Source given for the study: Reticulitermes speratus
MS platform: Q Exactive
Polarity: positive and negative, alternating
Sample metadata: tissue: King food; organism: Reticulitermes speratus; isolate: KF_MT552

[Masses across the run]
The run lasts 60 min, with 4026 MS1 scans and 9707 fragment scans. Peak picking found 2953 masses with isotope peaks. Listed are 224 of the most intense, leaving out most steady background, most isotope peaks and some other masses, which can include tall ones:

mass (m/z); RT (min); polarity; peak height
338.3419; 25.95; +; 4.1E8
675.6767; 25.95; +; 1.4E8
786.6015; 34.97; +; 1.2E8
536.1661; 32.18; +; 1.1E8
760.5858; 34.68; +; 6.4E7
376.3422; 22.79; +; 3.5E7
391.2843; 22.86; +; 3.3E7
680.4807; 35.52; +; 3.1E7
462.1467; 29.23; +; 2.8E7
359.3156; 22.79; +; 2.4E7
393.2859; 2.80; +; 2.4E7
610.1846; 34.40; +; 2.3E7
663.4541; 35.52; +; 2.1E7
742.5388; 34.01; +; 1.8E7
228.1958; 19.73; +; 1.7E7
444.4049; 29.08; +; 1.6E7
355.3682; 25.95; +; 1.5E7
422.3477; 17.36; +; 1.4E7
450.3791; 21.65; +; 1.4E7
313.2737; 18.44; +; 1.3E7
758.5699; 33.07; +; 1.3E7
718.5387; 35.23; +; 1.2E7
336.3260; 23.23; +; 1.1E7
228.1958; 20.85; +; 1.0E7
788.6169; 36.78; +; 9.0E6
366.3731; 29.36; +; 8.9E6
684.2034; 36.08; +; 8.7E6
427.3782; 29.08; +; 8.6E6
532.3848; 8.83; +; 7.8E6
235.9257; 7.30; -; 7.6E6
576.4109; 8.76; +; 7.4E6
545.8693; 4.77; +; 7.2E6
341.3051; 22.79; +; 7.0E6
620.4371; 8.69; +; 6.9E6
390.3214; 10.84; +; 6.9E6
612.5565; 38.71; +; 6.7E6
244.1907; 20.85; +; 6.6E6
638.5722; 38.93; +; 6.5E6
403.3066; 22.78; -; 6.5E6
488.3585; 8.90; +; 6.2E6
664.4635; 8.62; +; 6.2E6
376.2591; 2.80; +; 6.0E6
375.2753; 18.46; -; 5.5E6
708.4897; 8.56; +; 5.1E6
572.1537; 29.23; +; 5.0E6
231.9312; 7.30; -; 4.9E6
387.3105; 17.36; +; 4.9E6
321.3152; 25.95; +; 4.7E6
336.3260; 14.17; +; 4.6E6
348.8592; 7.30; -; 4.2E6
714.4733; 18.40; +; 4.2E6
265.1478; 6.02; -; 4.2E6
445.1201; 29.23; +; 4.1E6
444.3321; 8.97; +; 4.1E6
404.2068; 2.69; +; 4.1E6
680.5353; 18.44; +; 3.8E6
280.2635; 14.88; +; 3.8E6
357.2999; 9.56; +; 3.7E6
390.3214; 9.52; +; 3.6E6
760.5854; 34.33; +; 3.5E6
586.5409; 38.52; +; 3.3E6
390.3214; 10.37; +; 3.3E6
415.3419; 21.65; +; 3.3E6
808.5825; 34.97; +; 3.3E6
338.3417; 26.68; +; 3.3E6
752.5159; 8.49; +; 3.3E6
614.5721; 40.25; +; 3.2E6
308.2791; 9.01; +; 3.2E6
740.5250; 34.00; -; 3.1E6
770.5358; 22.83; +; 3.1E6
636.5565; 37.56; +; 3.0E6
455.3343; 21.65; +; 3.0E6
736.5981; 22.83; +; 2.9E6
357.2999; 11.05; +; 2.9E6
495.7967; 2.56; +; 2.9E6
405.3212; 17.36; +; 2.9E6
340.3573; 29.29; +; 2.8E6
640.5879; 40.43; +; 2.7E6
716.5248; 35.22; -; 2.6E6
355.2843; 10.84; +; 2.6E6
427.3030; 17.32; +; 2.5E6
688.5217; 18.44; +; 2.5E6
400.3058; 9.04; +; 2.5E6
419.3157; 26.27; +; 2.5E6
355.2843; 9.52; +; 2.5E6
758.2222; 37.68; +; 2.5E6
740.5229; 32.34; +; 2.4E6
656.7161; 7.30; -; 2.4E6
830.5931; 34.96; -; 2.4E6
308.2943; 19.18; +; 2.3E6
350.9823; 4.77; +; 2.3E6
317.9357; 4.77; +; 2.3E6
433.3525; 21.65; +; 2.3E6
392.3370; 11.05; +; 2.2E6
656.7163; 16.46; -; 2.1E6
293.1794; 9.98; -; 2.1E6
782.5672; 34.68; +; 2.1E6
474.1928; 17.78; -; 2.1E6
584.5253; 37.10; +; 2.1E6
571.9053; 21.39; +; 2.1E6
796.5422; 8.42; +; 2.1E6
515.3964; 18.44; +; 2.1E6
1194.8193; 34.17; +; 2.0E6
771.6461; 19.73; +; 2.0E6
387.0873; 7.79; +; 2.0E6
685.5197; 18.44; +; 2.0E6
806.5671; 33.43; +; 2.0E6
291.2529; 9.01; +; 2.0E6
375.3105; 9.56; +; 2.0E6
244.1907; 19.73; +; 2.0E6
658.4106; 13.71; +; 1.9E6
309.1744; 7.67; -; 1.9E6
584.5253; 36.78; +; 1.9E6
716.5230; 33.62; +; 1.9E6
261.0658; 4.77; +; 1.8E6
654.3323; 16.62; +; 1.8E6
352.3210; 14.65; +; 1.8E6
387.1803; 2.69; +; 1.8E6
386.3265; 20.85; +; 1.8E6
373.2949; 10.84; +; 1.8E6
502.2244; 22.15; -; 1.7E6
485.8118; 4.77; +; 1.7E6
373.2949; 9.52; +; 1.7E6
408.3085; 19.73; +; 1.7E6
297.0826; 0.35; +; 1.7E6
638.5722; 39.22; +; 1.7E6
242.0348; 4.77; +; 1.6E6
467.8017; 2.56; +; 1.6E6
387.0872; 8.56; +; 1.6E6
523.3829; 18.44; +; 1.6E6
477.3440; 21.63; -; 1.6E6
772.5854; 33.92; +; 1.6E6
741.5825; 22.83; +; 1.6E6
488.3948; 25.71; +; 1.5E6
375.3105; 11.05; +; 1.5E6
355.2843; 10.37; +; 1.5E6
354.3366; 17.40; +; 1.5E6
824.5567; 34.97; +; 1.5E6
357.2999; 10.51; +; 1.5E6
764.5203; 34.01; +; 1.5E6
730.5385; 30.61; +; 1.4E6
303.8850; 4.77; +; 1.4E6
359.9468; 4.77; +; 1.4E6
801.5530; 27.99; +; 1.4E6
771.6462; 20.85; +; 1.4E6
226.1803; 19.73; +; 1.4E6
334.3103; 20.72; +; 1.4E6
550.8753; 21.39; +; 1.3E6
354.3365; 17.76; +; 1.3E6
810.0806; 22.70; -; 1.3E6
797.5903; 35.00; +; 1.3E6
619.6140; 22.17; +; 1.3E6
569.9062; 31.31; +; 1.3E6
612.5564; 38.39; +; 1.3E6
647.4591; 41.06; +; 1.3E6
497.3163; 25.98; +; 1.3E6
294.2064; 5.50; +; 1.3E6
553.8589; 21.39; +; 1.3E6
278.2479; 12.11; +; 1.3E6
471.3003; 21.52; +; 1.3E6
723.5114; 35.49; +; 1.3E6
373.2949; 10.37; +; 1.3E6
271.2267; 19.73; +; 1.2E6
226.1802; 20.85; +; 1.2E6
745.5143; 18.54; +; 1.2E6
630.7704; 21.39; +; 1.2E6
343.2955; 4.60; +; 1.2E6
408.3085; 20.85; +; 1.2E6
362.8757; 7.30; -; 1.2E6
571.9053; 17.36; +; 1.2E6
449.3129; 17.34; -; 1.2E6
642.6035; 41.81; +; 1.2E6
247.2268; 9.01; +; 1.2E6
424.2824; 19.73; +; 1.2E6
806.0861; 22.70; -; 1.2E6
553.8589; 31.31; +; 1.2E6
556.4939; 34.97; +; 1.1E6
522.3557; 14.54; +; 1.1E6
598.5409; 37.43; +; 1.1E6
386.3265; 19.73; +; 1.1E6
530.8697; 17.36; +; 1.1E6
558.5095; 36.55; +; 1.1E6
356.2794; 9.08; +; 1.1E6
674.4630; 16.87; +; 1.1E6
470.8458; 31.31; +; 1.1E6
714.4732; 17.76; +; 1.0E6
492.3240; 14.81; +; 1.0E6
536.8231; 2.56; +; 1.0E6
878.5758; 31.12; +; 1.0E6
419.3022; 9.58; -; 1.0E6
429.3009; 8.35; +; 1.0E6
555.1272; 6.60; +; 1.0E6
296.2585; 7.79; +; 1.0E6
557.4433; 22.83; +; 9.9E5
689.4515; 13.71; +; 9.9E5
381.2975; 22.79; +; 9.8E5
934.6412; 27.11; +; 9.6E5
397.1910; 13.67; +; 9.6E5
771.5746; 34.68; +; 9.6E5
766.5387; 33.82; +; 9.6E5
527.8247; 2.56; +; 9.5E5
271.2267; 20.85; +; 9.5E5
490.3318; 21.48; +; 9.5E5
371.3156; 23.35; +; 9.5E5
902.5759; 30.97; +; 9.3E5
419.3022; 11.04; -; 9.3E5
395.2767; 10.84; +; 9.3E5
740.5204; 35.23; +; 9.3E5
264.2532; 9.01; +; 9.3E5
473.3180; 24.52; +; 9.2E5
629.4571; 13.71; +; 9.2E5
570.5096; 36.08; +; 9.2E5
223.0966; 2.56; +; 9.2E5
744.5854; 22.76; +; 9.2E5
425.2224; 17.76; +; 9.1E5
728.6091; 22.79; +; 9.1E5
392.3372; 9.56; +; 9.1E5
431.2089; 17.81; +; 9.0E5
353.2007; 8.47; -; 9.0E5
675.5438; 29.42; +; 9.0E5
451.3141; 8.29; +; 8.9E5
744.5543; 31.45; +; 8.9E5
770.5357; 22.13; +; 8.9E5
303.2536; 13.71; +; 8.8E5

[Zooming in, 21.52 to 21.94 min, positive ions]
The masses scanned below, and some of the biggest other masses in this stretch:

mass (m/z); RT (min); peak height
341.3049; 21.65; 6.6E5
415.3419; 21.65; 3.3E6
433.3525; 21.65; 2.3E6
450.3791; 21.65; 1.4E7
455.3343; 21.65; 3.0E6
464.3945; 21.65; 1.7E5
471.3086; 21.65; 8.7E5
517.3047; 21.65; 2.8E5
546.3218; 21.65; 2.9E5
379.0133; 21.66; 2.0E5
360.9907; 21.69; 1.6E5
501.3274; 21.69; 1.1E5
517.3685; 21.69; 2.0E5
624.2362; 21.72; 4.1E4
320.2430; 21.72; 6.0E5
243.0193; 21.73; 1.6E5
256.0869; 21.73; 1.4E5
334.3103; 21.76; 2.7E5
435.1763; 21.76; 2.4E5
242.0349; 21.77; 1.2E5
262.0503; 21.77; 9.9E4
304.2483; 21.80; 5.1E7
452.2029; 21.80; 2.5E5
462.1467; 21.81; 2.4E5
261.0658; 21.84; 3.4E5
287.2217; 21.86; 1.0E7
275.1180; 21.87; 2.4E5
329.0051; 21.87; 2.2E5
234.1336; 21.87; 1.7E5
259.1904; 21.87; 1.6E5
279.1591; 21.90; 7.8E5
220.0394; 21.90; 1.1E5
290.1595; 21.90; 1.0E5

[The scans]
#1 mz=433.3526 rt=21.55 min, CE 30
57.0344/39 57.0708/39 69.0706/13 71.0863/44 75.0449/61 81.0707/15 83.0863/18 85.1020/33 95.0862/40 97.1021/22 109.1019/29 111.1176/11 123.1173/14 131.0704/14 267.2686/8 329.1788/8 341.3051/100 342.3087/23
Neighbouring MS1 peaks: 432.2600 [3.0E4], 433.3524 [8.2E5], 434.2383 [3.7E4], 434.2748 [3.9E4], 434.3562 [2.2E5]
[M+H]+ of C24H48O6; a weak lead is 3-(2,3-Dihydroxypropoxy)-2-hydroxypropyl stearate, CCCCCCCCCCCCCCCCCC(=O)OCC(O)COCC(O)CO or something close to it. Estimated probability 0.58. Class: Glycerolipids.
Peak assignments: 57.0344 = C3H5O+; 57.0708 = C4H9+; 69.0706 = C5H9+; 71.0863 = C5H11+; 75.0449 = C3H7O2+; 81.0707 = C6H9+; 83.0863 = C6H11+; 85.1020 = C6H13+; 95.0862 = C7H11+; 97.1021 = C7H13+; 109.1019 = C8H13+; 111.1176 = C8H15+; 123.1173 = C9H15+; 131.0704 = C6H11O3+; 267.2686 = C18H35O+; 341.3051 = C21H41O3+ (loss of C3H8O3)

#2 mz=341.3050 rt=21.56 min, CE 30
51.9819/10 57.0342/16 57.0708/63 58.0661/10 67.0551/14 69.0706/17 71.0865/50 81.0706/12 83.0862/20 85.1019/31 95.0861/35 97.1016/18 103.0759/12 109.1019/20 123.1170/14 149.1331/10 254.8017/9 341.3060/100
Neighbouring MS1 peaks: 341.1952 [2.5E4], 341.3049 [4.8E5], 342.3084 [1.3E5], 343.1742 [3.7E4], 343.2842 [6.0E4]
Comes out with scan 1, which has this ion among its fragments, so it may be a piece broken off in the ion source. From this scan alone: Lipid MG 18:0 (C21H42O4, [M+H-H2O]+); chains and positions are not fixed. Estimated probability 0.90.
Peak assignments: 57.0342 = C3H5O+; 57.0708 = C4H9+; 67.0551 = C5H7+; 69.0706 = C5H9+; 71.0865 = C5H11+; 81.0706 = C6H9+; 83.0862 = C6H11+; 85.1019 = C6H13+; 95.0861 = C7H11+; 97.1016 = C7H13+; 103.0759 = C5H11O2+; 109.1019 = C8H13+; 123.1170 = C9H15+; 149.1331 = C11H17+; 341.3060 = C21H41O3+ (precursor)

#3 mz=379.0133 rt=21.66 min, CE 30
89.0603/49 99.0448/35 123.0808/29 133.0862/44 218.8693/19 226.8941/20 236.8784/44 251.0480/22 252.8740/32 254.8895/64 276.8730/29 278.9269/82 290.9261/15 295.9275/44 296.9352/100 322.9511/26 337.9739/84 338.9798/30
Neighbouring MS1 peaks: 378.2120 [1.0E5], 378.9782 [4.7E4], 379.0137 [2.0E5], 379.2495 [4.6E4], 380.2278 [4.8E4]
Likely inorganic or metal-containing ion. Estimated probability 0.80.

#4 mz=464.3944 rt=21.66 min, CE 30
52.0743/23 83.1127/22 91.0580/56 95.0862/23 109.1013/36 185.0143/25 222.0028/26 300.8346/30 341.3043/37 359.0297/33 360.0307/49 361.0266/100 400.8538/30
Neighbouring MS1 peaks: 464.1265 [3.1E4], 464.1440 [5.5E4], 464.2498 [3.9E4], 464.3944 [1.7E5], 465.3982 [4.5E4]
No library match. No formula scored well.

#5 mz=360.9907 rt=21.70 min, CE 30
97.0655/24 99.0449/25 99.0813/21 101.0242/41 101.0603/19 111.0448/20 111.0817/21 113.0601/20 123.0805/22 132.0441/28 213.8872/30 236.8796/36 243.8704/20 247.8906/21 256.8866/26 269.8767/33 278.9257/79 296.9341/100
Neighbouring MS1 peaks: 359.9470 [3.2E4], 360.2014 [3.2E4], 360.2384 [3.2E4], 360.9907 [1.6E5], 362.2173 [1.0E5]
Likely inorganic or metal-containing ion. A better scan would help confirm this. Estimated probability 0.78.

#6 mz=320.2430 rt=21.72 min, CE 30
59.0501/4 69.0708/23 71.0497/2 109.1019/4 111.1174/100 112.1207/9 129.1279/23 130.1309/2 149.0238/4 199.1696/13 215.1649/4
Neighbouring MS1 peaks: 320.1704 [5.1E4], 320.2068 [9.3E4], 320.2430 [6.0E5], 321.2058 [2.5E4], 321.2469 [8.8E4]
C16H34NO5+; most likely C16H30O5 as [M+NH4]+. No structure assigned. Estimated probability 0.96.
Peak assignments: 69.0708 = C5H9+; 111.1174 = C8H15+; 129.1279 = C8H17O+; 199.1696 = C12H23O2+

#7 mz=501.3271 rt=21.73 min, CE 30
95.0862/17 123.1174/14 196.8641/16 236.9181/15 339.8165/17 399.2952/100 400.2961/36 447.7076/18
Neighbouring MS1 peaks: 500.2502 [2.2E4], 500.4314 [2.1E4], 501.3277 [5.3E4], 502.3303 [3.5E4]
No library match. No formula scored well.

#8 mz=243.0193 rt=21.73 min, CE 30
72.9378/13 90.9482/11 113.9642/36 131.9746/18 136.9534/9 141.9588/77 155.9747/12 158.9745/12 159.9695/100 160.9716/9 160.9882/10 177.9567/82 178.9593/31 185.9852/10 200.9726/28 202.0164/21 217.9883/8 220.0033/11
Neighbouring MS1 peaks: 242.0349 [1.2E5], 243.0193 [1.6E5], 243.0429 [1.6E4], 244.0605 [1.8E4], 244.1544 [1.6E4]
Likely inorganic or metal-containing ion. Estimated probability 0.80.

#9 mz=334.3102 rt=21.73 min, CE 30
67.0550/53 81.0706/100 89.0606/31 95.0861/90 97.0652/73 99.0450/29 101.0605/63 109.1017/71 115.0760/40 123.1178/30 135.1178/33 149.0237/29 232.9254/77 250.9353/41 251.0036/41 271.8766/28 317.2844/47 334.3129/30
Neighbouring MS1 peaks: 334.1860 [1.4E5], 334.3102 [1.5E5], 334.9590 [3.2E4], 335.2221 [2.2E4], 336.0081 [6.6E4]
Ion formula C22H40NO+; adduct and structure open. Estimated probability 0.95.
Peak assignments: 67.0550 = C5H7+; 81.0706 = C6H9+; 95.0861 = C7H11+; 97.0652 = C6H9O+; 109.1017 = C8H13+; 123.1178 = C9H15+; 135.1178 = C10H15+; 317.2844 = C22H37O+ (loss of NH3); 334.3129 = C22H40NO+ (precursor)

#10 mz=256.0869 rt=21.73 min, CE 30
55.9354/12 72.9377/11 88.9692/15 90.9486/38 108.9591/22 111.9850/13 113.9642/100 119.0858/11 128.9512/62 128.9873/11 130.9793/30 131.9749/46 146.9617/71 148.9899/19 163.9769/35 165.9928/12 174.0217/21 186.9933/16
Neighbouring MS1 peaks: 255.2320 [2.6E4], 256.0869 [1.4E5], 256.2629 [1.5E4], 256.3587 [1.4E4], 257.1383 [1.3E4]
Likely iron adduct ion: FeC10H20N2O2+. Estimated probability 0.95.

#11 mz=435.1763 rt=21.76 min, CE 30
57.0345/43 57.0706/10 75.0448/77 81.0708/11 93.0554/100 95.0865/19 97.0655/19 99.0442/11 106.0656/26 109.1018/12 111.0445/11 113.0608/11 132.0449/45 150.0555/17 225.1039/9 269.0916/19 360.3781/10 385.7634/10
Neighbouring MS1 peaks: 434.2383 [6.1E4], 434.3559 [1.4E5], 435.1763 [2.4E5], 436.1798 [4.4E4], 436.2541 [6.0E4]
Best ion formula, uncertain: C21H27N2O8+. Estimated probability 0.63.
Peak assignments: 57.0345 = C3H5O+; 57.0706 = C4H9+; 75.0448 = C3H7O2+; 81.0708 = C6H9+; 93.0554 = C3H9O3+; 95.0865 = C7H11+; 97.0655 = C6H9O+; 99.0442 = C5H7O2+; 106.0656 = C7H8N+; 109.1018 = C8H13+; 111.0445 = C6H7O2+; 113.0608 = C6H9O2+; 132.0449 = C8H6NO+; 150.0555 = C8H8NO2+
Structure candidates for C21H26N2O8 [M+H]+, most likely first: O=C(Nc1ccc(Cc2ccc(NC(=O)OCC(O)CO)cc2)cc1)OCC(O)CO (in silico) (18%); none of these (82%)

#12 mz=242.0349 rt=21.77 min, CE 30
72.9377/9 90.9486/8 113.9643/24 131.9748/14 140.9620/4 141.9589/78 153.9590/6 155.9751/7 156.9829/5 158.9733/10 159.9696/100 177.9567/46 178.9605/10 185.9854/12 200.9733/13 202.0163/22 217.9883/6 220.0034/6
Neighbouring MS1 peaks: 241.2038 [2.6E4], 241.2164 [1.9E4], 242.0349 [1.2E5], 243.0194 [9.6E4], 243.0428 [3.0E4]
Likely inorganic or metal-containing ion. Estimated probability 0.80.

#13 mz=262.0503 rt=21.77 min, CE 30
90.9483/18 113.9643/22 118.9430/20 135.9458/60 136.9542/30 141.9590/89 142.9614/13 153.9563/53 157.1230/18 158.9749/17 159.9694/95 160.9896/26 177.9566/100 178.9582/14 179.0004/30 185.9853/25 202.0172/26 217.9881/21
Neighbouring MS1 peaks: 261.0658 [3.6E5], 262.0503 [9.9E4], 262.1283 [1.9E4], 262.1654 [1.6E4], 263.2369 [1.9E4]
Likely inorganic or metal-containing ion. Estimated probability 0.80.

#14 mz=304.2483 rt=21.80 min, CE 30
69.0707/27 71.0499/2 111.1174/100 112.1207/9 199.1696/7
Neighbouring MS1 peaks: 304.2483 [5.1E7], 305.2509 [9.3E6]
Likely 2,2,4-Trimethyl-1,3-pentadienol diisobutyrate, CC(C)C(=O)OCC(C)(C)C(OC(=O)C(C)C)C(C)C (C16H30O4, [M+NH4]+). Estimated probability 0.87. Class: Carboxylic acids and derivatives.
Peak assignments: 69.0707 = C5H9+; 111.1174 = C8H15+; 199.1696 = C12H23O2+
Structure candidates for C16H30O4 [M+NH4]+, most likely first: 2,2,4-Trimethyl-1,3-pentadienol diisobutyrate, CC(C)C(=O)OCC(C)(C)C(OC(=O)C(C)C)C(C)C (87%); (3-butanoyloxy-2,2,4-trimethylpentyl) butanoate, CCCC(=O)OCC(C)(C)C(OC(=O)CCC)C(C)C (4%); none of these (9%)

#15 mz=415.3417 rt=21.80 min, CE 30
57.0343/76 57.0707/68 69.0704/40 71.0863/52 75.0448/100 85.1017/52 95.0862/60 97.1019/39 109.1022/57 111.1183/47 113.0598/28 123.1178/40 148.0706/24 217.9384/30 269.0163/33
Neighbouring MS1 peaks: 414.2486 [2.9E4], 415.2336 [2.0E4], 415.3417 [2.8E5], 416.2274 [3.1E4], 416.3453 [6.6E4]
C24H47O5+; most likely C24H46O5 as [M+H]+. No structure assigned. Estimated probability 0.77.
Peak assignments: 57.0343 = C3H5O+; 57.0707 = C4H9+; 69.0704 = C5H9+; 71.0863 = C5H11+; 75.0448 = C3H7O2+; 85.1017 = C6H13+; 95.0862 = C7H11+; 97.1019 = C7H13+; 109.1022 = C8H13+; 113.0598 = C6H9O2+; 123.1178 = C9H15+
Structure candidates for C24H48O6 [M+H-H2O]+, most likely first: 3-(2,3-Dihydroxypropoxy)-2-hydroxypropyl stearate, CCCCCCCCCCCCCCCCCC(=O)OCC(O)COCC(O)CO (11%); [2-(2,3-dihydroxypropoxy)-3-hydroxypropyl] octadecanoate, CCCCCCCCCCCCCCCCCC(=O)OCC(CO)OCC(O)CO (3%); none of these (86%)

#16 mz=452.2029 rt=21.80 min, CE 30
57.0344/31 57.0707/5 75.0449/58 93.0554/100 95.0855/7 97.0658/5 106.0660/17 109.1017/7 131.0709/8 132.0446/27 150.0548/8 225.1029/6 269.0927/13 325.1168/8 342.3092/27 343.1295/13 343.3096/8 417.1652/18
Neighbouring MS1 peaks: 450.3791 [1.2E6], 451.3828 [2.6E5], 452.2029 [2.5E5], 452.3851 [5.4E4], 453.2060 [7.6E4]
C21H30N3O8+; most likely C21H26N2O8 as [M+NH4]+. No structure assigned. Estimated probability 0.93. Class: Benzene and substituted derivatives.
Peak assignments: 57.0344 = C3H5O+; 57.0707 = C4H9+; 75.0449 = C3H7O2+; 93.0554 = C3H9O3+; 95.0855 = C7H11+; 97.0658 = C6H9O+; 106.0660 = C7H8N+; 109.1017 = C8H13+; 131.0709 = C6H11O3+; 132.0446 = C8H6NO+; 150.0548 = C8H8NO2+; 225.1029 = C14H13N2O+; 343.1295 = C18H19N2O5+
Structure candidates for C21H26N2O8 [M+NH4]+, most likely first: O=C(Nc1ccc(Cc2ccc(NC(=O)OCC(O)CO)cc2)cc1)OCC(O)CO (in silico) (21%); O=C(Nc1ccc(Cc2ccc(NC(=O)OC(CO)CO)cc2)cc1)OC(CO)CO (6%); none of these (73%)

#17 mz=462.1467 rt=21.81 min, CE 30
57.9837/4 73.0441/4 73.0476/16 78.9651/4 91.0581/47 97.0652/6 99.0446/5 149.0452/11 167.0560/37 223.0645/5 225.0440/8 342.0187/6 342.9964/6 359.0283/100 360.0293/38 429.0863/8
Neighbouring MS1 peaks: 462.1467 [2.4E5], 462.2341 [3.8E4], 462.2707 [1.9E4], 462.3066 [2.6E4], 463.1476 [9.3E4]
Likely siloxane background ion. Estimated probability 0.95.

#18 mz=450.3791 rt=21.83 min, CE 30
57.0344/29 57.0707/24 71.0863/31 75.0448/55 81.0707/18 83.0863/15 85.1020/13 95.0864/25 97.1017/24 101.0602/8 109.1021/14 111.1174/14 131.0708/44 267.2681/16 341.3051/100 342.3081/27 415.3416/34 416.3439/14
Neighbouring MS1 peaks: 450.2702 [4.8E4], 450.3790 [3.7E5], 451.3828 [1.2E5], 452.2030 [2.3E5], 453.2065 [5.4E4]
This mass peaks at the same time as that of scan 1, and together they fit one molecule, C24H48O6, as [M+H]+ there and [M+NH4]+ here. [M+NH4]+ of C24H48O6; a weak lead is 3-(2,3-Dihydroxypropoxy)-2-hydroxypropyl stearate, CCCCCCCCCCCCCCCCCC(=O)OCC(O)COCC(O)CO or something close to it. Estimated probability 0.52.
Peak assignments: 57.0344 = C3H5O+; 57.0707 = C4H9+; 71.0863 = C5H11+; 75.0448 = C3H7O2+; 81.0707 = C6H9+; 83.0863 = C6H11+; 85.1020 = C6H13+; 95.0864 = C7H11+; 97.1017 = C7H13+; 101.0602 = C5H9O2+; 109.1021 = C8H13+; 111.1174 = C8H15+; 131.0708 = C6H11O3+; 341.3051 = C21H41O3+
Structure candidates for C24H48O6 [M+NH4]+, most likely first: 3-(2,3-Dihydroxypropoxy)-2-hydroxypropyl stearate, CCCCCCCCCCCCCCCCCC(=O)OCC(O)COCC(O)CO (43%); CCCCCCCCCCCCCCCCCC(=O)OC(CO)COCC(O)CO (9%); CC(C)CCCCCCCCCCCCCCC(=O)OCC(O)COCC(O)CO (5%); [2-(2,3-dihydroxypropoxy)-3-hydroxypropyl] octadecanoate, CCCCCCCCCCCCCCCCCC(=O)OCC(CO)OCC(O)CO (3%); none of these (40%)

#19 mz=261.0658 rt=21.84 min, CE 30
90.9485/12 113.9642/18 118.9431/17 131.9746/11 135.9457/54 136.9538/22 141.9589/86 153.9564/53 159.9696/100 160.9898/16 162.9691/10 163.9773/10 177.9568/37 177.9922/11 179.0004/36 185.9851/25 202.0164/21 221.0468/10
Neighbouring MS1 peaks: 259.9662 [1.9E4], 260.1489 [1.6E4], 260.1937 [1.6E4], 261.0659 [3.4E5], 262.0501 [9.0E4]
Likely iron adduct ion: FeC9H19NO4+. Estimated probability 0.83.

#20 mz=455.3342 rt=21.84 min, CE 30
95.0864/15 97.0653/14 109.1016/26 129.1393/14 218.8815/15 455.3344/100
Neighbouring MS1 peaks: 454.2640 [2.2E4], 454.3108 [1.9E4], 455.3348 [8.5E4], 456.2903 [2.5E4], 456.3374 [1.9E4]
This mass peaks at the same time as that of scan 1, and together they fit one molecule, C24H48O6, as [M+H]+ there and [M+Na]+ here. The ion is then C24H48NaO6+.
Peak assignments: 95.0864 = C7H11+; 97.0653 = C6H9O+; 109.1016 = C8H13+; 455.3344 = C24H48NaO6+ (precursor)

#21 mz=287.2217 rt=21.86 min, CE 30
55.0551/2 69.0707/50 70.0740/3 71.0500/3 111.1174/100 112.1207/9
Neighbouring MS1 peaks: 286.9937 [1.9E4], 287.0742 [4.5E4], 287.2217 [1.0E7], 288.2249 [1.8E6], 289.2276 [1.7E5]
2,2,4-Trimethyl-1,3-pentadienol diisobutyrate, CC(C)C(=O)OCC(C)(C)C(OC(=O)C(C)C)C(C)C; C16H30O4, [M+H]+. No standard was run. Estimated probability 0.93.
Peak assignments: 69.0707 = C5H9+; 111.1174 = C8H15+
Structure candidates for C16H30O4 [M+H]+, most likely first: 2,2,4-Trimethyl-1,3-pentadienol diisobutyrate, CC(C)C(=O)OCC(C)(C)C(OC(=O)C(C)C)C(C)C (93%); none of these (7%)

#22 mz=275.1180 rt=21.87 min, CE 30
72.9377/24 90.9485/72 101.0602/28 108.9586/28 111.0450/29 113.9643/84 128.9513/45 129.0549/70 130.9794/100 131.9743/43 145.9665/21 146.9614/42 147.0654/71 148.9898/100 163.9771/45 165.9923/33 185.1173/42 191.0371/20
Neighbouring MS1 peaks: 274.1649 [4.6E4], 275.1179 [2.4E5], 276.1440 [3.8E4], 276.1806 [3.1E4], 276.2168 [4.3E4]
Likely iron adduct ion: FeC11H25NO3+. Estimated probability 0.91.

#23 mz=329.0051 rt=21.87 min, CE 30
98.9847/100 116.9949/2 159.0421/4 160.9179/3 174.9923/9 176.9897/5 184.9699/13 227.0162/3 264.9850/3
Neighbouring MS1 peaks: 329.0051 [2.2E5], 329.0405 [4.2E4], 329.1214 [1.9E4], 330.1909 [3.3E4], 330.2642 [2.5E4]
Likely inorganic or metal-containing ion. A better scan would help confirm this. Estimated probability 0.78.

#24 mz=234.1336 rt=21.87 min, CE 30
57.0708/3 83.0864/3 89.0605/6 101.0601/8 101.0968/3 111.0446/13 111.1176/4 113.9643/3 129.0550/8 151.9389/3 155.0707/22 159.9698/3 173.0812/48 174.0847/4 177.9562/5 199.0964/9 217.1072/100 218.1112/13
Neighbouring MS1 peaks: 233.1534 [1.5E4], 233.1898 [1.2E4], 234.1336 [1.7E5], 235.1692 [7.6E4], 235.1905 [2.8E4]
Ion formula C10H20NO5+; adduct and structure open. Estimated probability 1.00.
Peak assignments: 89.0605 = C4H9O2+; 101.0601 = C5H9O2+; 111.0446 = C6H7O2+; 129.0550 = C6H9O3+; 155.0707 = C8H11O3+; 173.0812 = C8H13O4+ (loss of C2H7NO); 199.0964 = C10H15O4+ (loss of H2O + NH3); 217.1072 = C10H17O5+ (loss of NH3)

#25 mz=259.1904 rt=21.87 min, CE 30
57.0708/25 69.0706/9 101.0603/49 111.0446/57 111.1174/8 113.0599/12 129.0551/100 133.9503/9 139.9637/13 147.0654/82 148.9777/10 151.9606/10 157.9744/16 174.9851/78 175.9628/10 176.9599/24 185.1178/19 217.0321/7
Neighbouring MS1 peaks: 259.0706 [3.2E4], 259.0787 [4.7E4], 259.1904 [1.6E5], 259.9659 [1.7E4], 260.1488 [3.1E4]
C14H27O4+; most likely C14H26O4 as [M+H]+. No structure assigned. Estimated probability 0.96.
Peak assignments: 57.0708 = C4H9+; 69.0706 = C5H9+; 101.0603 = C5H9O2+; 111.0446 = C6H7O2+; 111.1174 = C8H15+; 113.0599 = C6H9O2+; 129.0551 = C6H9O3+; 147.0654 = C6H11O4+; 185.1178 = C10H17O3+ (loss of C4H10O)

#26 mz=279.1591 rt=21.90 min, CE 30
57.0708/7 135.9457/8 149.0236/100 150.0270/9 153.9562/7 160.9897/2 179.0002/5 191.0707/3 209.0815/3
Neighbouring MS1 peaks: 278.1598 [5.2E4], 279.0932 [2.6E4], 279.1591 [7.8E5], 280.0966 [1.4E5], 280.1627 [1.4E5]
C16H23O4+; most likely C16H22O4 as [M+H]+. No structure assigned. Estimated probability 0.93. Class: Benzene and substituted derivatives. A better scan would help confirm this.
Peak assignments: 57.0708 = C4H9+; 149.0236 = C8H5O3+

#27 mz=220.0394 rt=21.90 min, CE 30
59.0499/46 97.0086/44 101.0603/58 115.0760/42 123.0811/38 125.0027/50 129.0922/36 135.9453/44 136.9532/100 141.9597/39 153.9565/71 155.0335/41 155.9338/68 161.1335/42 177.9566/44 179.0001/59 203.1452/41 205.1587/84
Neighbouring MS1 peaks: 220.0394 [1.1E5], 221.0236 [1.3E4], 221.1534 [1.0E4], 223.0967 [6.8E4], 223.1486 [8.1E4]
Likely iron adduct ion: FeC7H16O4+. A better scan would help confirm this. Estimated probability 0.71.

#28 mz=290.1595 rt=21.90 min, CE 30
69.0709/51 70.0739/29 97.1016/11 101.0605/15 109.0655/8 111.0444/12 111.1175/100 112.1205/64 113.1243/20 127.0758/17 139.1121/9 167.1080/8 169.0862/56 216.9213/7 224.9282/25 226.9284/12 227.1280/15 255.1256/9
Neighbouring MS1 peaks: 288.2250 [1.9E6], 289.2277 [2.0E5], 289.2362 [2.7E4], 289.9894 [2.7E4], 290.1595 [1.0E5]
Best ion formula, uncertain: C13H24NO6+. Estimated probability 0.64.
Peak assignments: 69.0709 = C5H9+; 97.1016 = C7H13+; 101.0605 = C5H9O2+; 109.0655 = C7H9O+; 111.0444 = C6H7O2+; 111.1175 = C8H15+; 127.0758 = C7H11O2+; 139.1121 = C9H15O+; 167.1080 = C10H15O2+; 169.0862 = C9H13O3+; 227.1280 = C12H19O4+ (loss of CH5NO2)

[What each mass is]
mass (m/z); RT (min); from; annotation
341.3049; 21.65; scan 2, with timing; MG 18:0, C21H42O4 [M+H-H2O]+, though it may just be an in-source fragment of the molecule that gives 450.3791 (C24H48O6), usually a lab contaminant
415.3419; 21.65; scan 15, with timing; probably [M+H-H2O]+ of the molecule that gives 450.3791 (C24H48O6), usually a lab contaminant
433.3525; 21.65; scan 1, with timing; probably [M+H]+ of the molecule that gives 450.3791 (C24H48O6), usually a lab contaminant
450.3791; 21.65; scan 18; tentatively 3-(2,3-Dihydroxypropoxy)-2-hydroxypropyl stearate or an isomer, C24H48O6 [M+NH4]+, usually a lab contaminant
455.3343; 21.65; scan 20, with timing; probably [M+Na]+ of the molecule that gives 450.3791 (C24H48O6), usually a lab contaminant
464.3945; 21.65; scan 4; not assigned
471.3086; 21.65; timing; probably [M+K]+ of the molecule that gives 450.3791 (C24H48O6), usually a lab contaminant
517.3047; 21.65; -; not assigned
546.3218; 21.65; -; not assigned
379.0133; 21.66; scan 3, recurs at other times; probably an inorganic or metal-containing ion (perhaps background, or a peak's tail)
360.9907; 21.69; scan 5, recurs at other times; probably an inorganic or metal-containing ion (perhaps background, or a peak's tail)
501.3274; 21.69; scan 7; not assigned
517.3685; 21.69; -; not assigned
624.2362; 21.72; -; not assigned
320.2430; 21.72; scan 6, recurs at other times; probably C16H30O5 [M+NH4]+ (perhaps background, or a peak's tail)
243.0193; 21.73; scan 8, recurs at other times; probably an inorganic or metal-containing ion (perhaps background, or a peak's tail)
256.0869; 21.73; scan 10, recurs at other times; probably an iron adduct ion (perhaps background, or a peak's tail)
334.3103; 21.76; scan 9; C22H40NO+
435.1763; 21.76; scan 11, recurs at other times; tentatively C21H27N2O8+ (perhaps background, or a peak's tail)
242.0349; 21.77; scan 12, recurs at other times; probably an inorganic or metal-containing ion (perhaps background, or a peak's tail)
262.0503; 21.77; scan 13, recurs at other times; probably an inorganic or metal-containing ion (perhaps background, or a peak's tail)
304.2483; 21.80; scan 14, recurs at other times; likely 2,2,4-Trimethyl-1,3-pentadienol diisobutyrate, C16H30O4 [M+NH4]+, usually a lab contaminant (perhaps background, or a peak's tail)
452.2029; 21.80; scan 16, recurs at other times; probably C21H26N2O8 [M+NH4]+ (perhaps background, or a peak's tail)
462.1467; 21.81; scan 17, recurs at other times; probably a siloxane background ion (perhaps background, or a peak's tail)
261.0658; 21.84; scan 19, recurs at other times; probably an iron adduct ion (perhaps background, or a peak's tail)
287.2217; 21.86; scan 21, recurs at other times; 2,2,4-Trimethyl-1,3-pentadienol diisobutyrate, C16H30O4 [M+H]+, usually a lab contaminant (perhaps background, or a peak's tail)
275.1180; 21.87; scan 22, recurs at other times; probably an iron adduct ion (perhaps background, or a peak's tail)
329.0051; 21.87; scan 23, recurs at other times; probably an inorganic or metal-containing ion (perhaps background, or a peak's tail)
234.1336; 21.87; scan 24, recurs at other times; C10H20NO5+ (perhaps background, or a peak's tail)
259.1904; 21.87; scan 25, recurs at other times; probably C14H26O4 [M+H]+ (perhaps background, or a peak's tail)
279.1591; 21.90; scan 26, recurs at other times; probably C16H22O4 [M+H]+ (perhaps background, or a peak's tail)
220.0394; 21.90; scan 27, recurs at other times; probably an iron adduct ion (perhaps background, or a peak's tail)
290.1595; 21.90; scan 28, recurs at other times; tentatively C13H24NO6+ (perhaps background, or a peak's tail)

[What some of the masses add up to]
- At 21.65 min, 5 masses probably come from one molecule, tentatively 3-(2,3-Dihydroxypropoxy)-2-hydroxypropyl stearate or an isomer (C24H48O6), usually a lab contaminant: 450.3791 [M+NH4]+, 433.3525 [M+H]+, 455.3343 [M+Na]+, 471.3086 [M+K]+ and 415.3419 [M+H-H2O]+.